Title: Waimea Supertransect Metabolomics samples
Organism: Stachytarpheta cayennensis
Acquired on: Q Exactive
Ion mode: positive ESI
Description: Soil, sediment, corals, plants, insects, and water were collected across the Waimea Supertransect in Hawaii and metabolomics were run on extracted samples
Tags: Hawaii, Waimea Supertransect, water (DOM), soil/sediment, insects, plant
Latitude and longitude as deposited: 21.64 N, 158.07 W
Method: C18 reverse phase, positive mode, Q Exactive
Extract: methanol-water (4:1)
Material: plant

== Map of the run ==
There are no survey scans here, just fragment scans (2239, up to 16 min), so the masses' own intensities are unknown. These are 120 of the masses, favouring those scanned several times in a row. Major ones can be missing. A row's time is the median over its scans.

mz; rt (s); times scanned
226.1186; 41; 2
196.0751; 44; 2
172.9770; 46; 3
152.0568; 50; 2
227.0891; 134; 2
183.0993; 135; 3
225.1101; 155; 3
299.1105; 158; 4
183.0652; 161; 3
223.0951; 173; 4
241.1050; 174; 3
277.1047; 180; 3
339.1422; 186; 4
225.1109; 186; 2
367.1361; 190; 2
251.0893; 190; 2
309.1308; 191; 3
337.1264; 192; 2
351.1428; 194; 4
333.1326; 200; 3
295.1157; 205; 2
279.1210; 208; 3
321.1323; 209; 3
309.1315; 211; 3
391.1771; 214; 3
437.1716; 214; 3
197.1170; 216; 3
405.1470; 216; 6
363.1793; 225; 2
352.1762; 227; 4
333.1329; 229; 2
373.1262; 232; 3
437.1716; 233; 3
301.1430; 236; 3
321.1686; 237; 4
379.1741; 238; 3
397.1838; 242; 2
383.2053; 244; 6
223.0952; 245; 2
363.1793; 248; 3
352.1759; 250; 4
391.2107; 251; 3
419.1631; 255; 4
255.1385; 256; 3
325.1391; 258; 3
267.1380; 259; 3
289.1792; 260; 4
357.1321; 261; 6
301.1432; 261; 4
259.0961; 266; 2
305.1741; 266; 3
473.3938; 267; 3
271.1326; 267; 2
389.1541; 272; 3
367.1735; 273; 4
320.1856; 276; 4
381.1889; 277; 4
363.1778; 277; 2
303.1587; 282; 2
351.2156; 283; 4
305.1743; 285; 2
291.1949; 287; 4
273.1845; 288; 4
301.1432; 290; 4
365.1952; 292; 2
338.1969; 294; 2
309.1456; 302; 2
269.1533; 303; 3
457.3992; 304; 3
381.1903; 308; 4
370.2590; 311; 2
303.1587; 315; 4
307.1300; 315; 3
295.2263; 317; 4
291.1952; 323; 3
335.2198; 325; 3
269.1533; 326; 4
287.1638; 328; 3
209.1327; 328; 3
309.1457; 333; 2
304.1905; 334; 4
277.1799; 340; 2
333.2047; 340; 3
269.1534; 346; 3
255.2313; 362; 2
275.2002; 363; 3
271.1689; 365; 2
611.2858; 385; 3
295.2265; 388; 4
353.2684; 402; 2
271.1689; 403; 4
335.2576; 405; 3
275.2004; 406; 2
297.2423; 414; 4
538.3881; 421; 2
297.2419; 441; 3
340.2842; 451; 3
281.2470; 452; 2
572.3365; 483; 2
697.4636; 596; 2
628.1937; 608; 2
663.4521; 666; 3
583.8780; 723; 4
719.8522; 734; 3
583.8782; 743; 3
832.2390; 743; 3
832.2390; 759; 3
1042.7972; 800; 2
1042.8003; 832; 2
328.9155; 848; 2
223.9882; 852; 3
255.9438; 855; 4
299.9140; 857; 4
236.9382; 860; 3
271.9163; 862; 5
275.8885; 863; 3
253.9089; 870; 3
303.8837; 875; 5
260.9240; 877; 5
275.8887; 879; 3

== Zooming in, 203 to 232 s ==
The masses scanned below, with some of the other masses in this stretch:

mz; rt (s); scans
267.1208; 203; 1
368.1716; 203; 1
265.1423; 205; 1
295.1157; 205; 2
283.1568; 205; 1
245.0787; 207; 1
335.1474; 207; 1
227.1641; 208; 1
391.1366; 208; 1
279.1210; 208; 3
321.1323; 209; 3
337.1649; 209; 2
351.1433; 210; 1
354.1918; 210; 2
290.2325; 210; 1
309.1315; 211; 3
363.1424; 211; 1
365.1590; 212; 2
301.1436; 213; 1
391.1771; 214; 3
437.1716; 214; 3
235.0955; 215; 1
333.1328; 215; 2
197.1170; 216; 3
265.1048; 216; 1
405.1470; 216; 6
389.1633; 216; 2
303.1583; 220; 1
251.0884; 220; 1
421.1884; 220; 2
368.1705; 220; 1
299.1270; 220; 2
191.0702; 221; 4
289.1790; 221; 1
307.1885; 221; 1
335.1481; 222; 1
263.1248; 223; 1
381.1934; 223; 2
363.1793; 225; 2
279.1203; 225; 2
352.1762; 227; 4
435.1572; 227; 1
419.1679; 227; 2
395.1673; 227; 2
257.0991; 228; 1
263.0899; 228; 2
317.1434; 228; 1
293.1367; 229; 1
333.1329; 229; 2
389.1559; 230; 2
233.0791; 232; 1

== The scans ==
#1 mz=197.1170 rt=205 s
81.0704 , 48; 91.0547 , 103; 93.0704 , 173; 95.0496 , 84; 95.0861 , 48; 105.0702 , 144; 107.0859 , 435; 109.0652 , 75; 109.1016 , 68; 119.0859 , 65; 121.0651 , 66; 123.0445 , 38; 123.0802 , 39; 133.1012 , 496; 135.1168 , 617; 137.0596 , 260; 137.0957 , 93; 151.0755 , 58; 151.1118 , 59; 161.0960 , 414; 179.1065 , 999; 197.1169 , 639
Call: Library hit: Loliolide; C11H16O3; [M+H]+; CC1(C)CC(O)CC2(C)OC(=O)C=C12. (Benzofurans).
Peak assignments: 81.0704 C6H9+; 91.0547 C7H7+; 93.0704 C7H9+; 95.0496 C6H7O+; 95.0861 C7H11+; 105.0702 C8H9+; 107.0859 C8H11+; 109.0652 C7H9O+; 109.1016 C8H13+; 119.0859 C9H11+; 121.0651 C8H9O+; 123.0445 C7H7O2+; 123.0802 C8H11O+; 133.1012 C10H13+; 135.1168 C10H15+; 137.0596 C8H9O2+; 137.0957 C9H13O+; 151.0755 C9H11O2+; 151.1118 C10H15O+; 161.0960 C11H13O+; 179.1065 C11H15O2+; 197.1169 precursor

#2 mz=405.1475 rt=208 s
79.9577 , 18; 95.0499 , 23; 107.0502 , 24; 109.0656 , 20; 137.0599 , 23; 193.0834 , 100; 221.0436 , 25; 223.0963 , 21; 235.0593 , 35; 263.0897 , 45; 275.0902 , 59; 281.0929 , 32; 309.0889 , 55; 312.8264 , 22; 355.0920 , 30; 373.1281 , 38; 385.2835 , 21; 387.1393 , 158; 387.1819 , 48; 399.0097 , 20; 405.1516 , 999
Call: Candidate ion formulas, none certain: C20H25N2O5S+ 0.47. Mass differences fit H2O to 387.1393. Small ions: 109.0656 C7H9O+, 107.0502 C7H7O+, 95.0499 C6H7O+.

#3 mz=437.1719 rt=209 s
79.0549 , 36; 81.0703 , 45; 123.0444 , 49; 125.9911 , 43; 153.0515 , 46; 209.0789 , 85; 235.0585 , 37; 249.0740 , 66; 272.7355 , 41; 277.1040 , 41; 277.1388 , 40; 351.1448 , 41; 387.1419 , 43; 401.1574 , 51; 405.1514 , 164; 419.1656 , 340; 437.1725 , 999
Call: Small ions: 81.0703 C6H9+, 79.0549 C6H7+.

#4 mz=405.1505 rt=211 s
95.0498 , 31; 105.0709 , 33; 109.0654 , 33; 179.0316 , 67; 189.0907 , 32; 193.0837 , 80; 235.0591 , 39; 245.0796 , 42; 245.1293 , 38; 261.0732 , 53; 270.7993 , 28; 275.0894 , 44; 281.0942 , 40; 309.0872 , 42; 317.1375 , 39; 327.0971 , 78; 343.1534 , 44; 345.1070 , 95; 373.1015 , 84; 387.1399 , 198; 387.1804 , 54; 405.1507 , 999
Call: Best ion formula, uncertain: C19H26NaO8+. Another ion of the same compound would help confirm this.
Peak assignments: 95.0498 C6H7O+; 105.0709 C8H9+; 109.0654 C7H9O+; 179.0316 C7H8NaO4+; 189.0907 C12H13O2+; 193.0837 C9H14NaO3+; 235.0591 C10H12NaO5+; 245.0796 C12H14NaO4+; 261.0732 C12H14NaO5+; 275.0894 C13H16NaO5+; 343.1534 C18H24NaO5+; 387.1399 C19H24NaO7+; 405.1507 precursor

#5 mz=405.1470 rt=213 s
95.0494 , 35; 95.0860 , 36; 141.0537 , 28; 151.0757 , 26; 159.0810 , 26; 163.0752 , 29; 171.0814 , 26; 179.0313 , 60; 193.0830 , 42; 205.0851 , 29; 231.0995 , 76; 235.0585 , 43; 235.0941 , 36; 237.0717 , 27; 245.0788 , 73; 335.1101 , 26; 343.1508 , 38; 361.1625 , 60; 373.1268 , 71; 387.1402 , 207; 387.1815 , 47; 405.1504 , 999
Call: Small ions: 95.0860 C7H11+, 95.0494 C6H7O+.

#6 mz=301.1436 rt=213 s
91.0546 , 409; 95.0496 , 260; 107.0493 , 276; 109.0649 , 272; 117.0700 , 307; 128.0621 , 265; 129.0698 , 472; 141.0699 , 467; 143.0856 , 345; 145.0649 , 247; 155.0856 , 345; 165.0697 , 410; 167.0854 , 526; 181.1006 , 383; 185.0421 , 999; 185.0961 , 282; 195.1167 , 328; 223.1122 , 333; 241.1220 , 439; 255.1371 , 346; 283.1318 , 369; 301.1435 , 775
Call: The ion is C18H21O4+.
Peak assignments: 91.0546 C7H7+; 95.0496 C6H7O+; 107.0493 C7H7O+; 109.0649 C7H9O+; 117.0700 C9H9+; 128.0621 C10H8+•; 129.0698 C10H9+; 141.0699 C11H9+; 143.0856 C11H11+; 145.0649 C10H9O+; 155.0856 C12H11+; 165.0697 C13H9+; 167.0854 C13H11+; 181.1006 C14H13+; 185.0961 C13H13O+; 195.1167 C15H15+; 223.1122 C16H15O+; 241.1220 C16H17O2+; 255.1371 C17H19O2+; 283.1318 C18H19O3+; 301.1435 precursor

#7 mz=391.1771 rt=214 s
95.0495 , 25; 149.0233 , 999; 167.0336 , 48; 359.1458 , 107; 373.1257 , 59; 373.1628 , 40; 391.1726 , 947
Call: Candidate ion formulas, none certain: C19H24FN4O4+ 0.09.

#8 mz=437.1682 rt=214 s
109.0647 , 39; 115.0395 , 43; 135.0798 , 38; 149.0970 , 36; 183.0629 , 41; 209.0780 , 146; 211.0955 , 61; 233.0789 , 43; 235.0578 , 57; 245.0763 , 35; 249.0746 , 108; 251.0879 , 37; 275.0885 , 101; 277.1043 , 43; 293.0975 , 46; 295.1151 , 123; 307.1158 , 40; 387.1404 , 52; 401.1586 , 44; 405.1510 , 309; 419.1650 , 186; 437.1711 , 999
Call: Small ions: 149.0970 C10H13O+, 115.0395 C5H7O3+.

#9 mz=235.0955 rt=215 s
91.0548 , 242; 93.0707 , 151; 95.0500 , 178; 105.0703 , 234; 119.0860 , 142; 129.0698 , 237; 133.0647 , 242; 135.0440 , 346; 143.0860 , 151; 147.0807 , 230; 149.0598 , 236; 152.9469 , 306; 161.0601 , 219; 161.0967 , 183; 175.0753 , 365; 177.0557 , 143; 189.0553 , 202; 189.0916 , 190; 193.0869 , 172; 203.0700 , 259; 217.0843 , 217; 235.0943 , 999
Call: Mass differences fit CH4O to 203.0700, CH2O2 to 189.0916, C2H6O to 189.0553, C2H4O2 to 175.0753. Small ions: 143.0860 C11H11+, 129.0698 C10H9+, 119.0860 C9H11+, 105.0703 C8H9+, 95.0500 C6H7O+, 93.0707 C7H9+, 91.0548 C7H7+. Commonly read as 91.0548 (benzyl or tropylium), though other structures fit.

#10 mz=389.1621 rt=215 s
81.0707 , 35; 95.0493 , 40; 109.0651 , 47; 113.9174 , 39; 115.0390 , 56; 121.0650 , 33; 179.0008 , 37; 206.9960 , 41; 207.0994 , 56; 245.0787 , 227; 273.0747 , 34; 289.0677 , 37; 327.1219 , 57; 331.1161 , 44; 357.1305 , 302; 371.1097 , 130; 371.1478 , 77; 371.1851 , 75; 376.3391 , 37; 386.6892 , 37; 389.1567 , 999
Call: Small ions: 115.0390 C5H7O3+, 109.0651 C7H9O+, 81.0707 C6H9+.

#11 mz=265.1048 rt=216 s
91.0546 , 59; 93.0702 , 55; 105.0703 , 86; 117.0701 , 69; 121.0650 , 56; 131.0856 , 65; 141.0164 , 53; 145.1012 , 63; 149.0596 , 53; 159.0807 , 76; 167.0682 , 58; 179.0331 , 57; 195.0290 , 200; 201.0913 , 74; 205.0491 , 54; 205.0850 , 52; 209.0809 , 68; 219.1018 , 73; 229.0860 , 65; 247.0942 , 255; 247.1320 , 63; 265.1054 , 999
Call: Ion C12H18NaO5+, likely [M+Na]+ of C12H18O5; structure open.
Peak assignments: 91.0546 C7H7+; 93.0702 C7H9+; 105.0703 C8H9+; 117.0701 C9H9+; 121.0650 C8H9O+; 131.0856 C10H11+; 141.0164 C4H6NaO4+; 145.1012 C11H13+; 149.0596 C9H9O2+; 159.0807 C11H11O+; 167.0682 C7H12NaO3+; 205.0850 C10H14NaO3+; 209.0809 C11H13O4+; 247.0942 C12H16NaO4+; 265.1054 precursor

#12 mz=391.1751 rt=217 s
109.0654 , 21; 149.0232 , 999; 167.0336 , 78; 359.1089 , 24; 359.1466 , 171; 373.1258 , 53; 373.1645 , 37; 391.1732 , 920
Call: Best ion formula, uncertain: C21H27O7+. Another ion of the same compound would help confirm this.
Peak assignments: 149.0232 C8H5O3+; 167.0336 C8H7O4+; 391.1732 precursor

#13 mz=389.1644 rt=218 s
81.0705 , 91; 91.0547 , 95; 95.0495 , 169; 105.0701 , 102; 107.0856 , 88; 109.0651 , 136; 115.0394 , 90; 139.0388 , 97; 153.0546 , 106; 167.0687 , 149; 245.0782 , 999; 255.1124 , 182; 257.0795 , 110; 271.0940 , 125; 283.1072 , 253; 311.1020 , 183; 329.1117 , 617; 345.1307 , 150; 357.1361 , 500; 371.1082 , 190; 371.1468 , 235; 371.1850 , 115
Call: Small ions: 115.0394 C5H7O3+, 109.0651 C7H9O+, 107.0856 C8H11+, 105.0701 C8H9+, 95.0495 C6H7O+, 91.0547 C7H7+, 81.0705 C6H9+.

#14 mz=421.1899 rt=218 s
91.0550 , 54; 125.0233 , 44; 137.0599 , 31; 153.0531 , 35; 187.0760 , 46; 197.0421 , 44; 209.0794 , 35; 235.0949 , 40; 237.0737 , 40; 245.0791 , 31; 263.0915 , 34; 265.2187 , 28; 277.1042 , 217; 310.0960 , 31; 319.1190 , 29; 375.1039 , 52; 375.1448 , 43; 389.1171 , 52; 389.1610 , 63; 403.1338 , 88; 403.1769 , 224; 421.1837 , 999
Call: Small ions: 91.0550 C7H7+. Commonly read as 91.0550 (benzyl or tropylium), though other structures fit.

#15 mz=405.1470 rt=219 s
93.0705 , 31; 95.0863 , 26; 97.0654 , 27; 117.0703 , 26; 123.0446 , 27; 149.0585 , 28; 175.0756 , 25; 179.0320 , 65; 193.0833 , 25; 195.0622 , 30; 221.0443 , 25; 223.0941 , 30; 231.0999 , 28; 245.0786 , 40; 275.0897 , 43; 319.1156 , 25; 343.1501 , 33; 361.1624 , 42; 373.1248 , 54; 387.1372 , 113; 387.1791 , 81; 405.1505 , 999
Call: Mass differences fit H2O to 387.1372. Small ions: 123.0446 C7H7O2+, 117.0703 C9H9+, 97.0654 C6H9O+, 95.0863 C7H11+, 93.0705 C7H9+.

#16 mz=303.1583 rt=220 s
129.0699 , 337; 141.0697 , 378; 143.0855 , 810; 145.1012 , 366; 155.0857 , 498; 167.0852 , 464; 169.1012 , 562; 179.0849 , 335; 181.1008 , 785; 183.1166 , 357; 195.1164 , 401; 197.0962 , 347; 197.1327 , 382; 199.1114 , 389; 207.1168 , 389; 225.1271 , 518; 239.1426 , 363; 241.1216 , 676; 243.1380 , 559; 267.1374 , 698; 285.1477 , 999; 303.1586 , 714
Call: The ion is C18H23O4+.
Peak assignments: 129.0699 C10H9+; 141.0697 C11H9+; 143.0855 C11H11+; 145.1012 C11H13+; 155.0857 C12H11+; 167.0852 C13H11+; 169.1012 C13H13+; 181.1008 C14H13+; 183.1166 C14H15+; 195.1164 C15H15+; 197.0962 C14H13O+; 197.1327 C15H17+; 199.1114 C14H15O+; 207.1168 C16H15+; 225.1271 C16H17O+; 239.1426 C17H19O+; 241.1216 C16H17O2+; 243.1380 C16H19O2+; 267.1374 C18H19O2+; 285.1477 C18H21O3+; 303.1586 precursor

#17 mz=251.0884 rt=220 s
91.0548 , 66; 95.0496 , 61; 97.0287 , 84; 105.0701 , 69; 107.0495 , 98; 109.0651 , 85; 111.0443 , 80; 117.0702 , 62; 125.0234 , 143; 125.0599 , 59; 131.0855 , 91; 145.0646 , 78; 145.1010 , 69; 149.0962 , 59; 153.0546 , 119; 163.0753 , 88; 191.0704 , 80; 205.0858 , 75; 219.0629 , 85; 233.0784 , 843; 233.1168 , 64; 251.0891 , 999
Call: Best ion formula, uncertain: C11H16NaO5+.
Peak assignments: 91.0548 C7H7+; 95.0496 C6H7O+; 97.0287 C5H5O2+; 105.0701 C8H9+; 107.0495 C7H7O+; 109.0651 C7H9O+; 111.0443 C6H7O2+; 117.0702 C9H9+; 125.0234 C6H5O3+; 125.0599 C7H9O2+; 131.0855 C10H11+; 145.0646 C10H9O+; 149.0962 C10H13O+; 153.0546 C8H9O3+; 163.0753 C10H11O2+; 191.0704 C11H11O3+; 219.0629 C10H12NaO4+; 233.0784 C11H14NaO4+; 251.0891 precursor

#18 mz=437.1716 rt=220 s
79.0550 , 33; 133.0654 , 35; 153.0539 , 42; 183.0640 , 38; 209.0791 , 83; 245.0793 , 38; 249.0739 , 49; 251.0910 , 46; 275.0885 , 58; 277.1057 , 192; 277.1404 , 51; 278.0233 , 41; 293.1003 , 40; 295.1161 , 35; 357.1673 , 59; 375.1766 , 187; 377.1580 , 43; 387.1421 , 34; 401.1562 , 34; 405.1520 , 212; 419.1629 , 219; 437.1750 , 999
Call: Mass differences fit H2O to 419.1629. Small ions: 79.0550 C6H7+.

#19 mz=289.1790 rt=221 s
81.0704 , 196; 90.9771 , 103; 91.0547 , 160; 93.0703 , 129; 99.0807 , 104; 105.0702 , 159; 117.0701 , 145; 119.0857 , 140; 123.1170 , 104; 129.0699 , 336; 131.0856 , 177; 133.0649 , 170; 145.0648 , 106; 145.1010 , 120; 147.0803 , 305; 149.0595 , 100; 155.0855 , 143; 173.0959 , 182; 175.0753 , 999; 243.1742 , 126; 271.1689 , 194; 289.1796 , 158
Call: The ion is C18H25O3+.
Peak assignments: 81.0704 C6H9+; 91.0547 C7H7+; 93.0703 C7H9+; 99.0807 C6H11O+; 105.0702 C8H9+; 117.0701 C9H9+; 119.0857 C9H11+; 123.1170 C9H15+; 129.0699 C10H9+; 131.0856 C10H11+; 133.0649 C9H9O+; 145.0648 C10H9O+; 145.1010 C11H13+; 147.0803 C10H11O+; 149.0595 C9H9O2+; 155.0855 C12H11+; 173.0959 C12H13O+; 175.0753 C11H11O2+; 243.1742 C17H23O+; 271.1689 C18H23O2+; 289.1796 precursor

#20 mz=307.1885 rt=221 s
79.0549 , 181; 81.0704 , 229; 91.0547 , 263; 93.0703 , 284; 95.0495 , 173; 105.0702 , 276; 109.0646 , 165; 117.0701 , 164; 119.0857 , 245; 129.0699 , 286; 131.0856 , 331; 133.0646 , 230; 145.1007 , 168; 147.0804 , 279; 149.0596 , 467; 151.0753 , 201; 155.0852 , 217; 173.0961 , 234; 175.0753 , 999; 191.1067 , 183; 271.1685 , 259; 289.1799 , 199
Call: The ion is C18H27O4+.
Peak assignments: 79.0549 C6H7+; 81.0704 C6H9+; 91.0547 C7H7+; 93.0703 C7H9+; 95.0495 C6H7O+; 105.0702 C8H9+; 109.0646 C7H9O+; 117.0701 C9H9+; 119.0857 C9H11+; 129.0699 C10H9+; 131.0856 C10H11+; 133.0646 C9H9O+; 145.1007 C11H13+; 147.0804 C10H11O+; 149.0596 C9H9O2+; 151.0753 C9H11O2+; 155.0852 C12H11+; 173.0961 C12H13O+; 175.0753 C11H11O2+; 191.1067 C12H15O2+; 271.1685 C18H23O2+; 289.1799 C18H25O3+
Ranked candidates for C18H28O5 [M+H-H2O]+: CCCCCC(=O)CCC1C(=O)CC(O)C1CC=CCC(=O)O, p=13%; something else, p=87%

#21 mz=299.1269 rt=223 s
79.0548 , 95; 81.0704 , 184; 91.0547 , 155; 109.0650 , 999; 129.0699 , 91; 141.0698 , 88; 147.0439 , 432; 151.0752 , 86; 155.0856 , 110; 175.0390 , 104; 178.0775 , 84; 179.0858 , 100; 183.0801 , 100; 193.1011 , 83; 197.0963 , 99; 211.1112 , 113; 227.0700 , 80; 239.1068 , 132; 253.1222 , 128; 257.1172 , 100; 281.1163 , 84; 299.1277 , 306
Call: Best ion formula, uncertain: C18H19O4+.
Peak assignments: 79.0548 C6H7+; 81.0704 C6H9+; 91.0547 C7H7+; 109.0650 C7H9O+; 129.0699 C10H9+; 141.0698 C11H9+; 147.0439 C9H7O2+; 151.0752 C9H11O2+; 155.0856 C12H11+; 175.0390 C10H7O3+; 179.0858 C14H11+; 183.0801 C13H11O+; 193.1011 C15H13+; 197.0963 C14H13O+; 211.1112 C15H15O+; 227.0700 C14H11O3+; 239.1068 C16H15O2+; 253.1222 C17H17O2+; 257.1172 C16H17O3+; 281.1163 C18H17O3+; 299.1277 precursor

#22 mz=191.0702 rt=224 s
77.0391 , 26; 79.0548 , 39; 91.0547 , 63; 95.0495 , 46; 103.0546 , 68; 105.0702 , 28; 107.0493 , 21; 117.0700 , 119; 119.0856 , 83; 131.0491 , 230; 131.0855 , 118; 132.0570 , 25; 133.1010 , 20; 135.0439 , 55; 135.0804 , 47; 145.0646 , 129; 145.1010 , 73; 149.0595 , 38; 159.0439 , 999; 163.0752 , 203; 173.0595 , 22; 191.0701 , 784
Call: The ion is C11H11O3+.
Peak assignments: 91.0547 C7H7+; 95.0495 C6H7O+; 103.0546 C8H7+; 117.0700 C9H9+; 119.0856 C9H11+; 131.0491 C9H7O+; 135.0439 C8H7O2+; 135.0804 C9H11O+; 145.0646 C10H9O+; 159.0439 C10H7O2+; 163.0752 C10H11O2+; 191.0701 precursor

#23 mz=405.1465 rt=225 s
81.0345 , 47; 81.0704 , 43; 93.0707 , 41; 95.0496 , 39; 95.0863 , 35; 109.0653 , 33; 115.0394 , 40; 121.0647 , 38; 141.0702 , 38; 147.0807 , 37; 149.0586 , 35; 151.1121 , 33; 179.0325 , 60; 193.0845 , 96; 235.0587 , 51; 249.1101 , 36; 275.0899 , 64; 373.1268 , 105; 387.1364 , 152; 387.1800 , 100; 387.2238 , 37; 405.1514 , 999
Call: Mass differences fit H2O to 387.1364. Small ions: 141.0702 C11H9+, 115.0394 C5H7O3+, 109.0653 C7H9O+, 95.0863 C7H11+, 95.0496 C6H7O+, 93.0707 C7H9+, 81.0704 C6H9+, 81.0345 C5H5O+.

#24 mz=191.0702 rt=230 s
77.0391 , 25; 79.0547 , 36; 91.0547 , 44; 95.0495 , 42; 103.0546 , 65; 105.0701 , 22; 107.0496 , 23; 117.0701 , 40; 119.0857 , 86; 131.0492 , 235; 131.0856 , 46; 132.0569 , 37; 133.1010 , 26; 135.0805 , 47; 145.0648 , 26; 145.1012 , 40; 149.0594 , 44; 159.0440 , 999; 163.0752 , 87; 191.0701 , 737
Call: The ion is C11H11O3+.
Peak assignments: 91.0547 C7H7+; 95.0495 C6H7O+; 103.0546 C8H7+; 119.0857 C9H11+; 131.0492 C9H7O+; 135.0805 C9H11O+; 149.0594 C9H9O2+; 159.0440 C10H7O2+; 163.0752 C10H11O2+; 191.0701 precursor

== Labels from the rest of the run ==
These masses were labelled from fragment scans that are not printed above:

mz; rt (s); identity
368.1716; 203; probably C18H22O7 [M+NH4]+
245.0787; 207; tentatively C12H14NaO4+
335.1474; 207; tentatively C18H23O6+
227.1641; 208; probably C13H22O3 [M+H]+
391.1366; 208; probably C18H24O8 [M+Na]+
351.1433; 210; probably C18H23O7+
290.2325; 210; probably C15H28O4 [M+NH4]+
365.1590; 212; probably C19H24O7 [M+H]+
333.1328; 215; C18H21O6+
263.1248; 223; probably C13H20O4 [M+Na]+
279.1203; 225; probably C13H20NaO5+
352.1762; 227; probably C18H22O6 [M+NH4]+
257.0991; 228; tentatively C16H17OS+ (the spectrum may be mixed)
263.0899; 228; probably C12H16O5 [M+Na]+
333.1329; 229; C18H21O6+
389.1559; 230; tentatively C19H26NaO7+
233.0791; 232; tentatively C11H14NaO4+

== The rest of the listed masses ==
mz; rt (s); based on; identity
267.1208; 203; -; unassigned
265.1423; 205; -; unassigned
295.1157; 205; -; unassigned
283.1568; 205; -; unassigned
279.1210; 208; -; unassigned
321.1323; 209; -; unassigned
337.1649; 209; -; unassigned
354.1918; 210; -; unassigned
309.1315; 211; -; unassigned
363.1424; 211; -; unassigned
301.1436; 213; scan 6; C18H21O4+
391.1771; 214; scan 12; tentatively C21H27O7+
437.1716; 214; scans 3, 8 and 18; unassigned
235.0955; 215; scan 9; unassigned
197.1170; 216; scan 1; putatively Loliolide, C11H16O3 [M+H]+
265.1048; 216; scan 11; probably C12H18O5 [M+Na]+
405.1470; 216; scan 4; tentatively C19H26NaO8+
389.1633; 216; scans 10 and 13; unassigned
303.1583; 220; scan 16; C18H23O4+
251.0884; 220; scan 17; tentatively C11H16NaO5+
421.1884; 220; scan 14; unassigned
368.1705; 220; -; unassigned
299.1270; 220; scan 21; tentatively C18H19O4+
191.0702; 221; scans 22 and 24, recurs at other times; C11H11O3+ (perhaps background, or a peak's tail)
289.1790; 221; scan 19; C18H25O3+
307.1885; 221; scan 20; C18H27O4+
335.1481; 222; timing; probably [M+H]+ of the molecule that gives 352.1762 (C18H22O6)
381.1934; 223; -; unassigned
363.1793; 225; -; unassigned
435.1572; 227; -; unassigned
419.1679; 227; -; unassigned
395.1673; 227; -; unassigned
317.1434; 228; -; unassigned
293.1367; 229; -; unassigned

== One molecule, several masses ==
- At 227 s, 2 masses probably come from one molecule, C18H22O6: 352.1762 [M+NH4]+ and 335.1481 [M+H]+.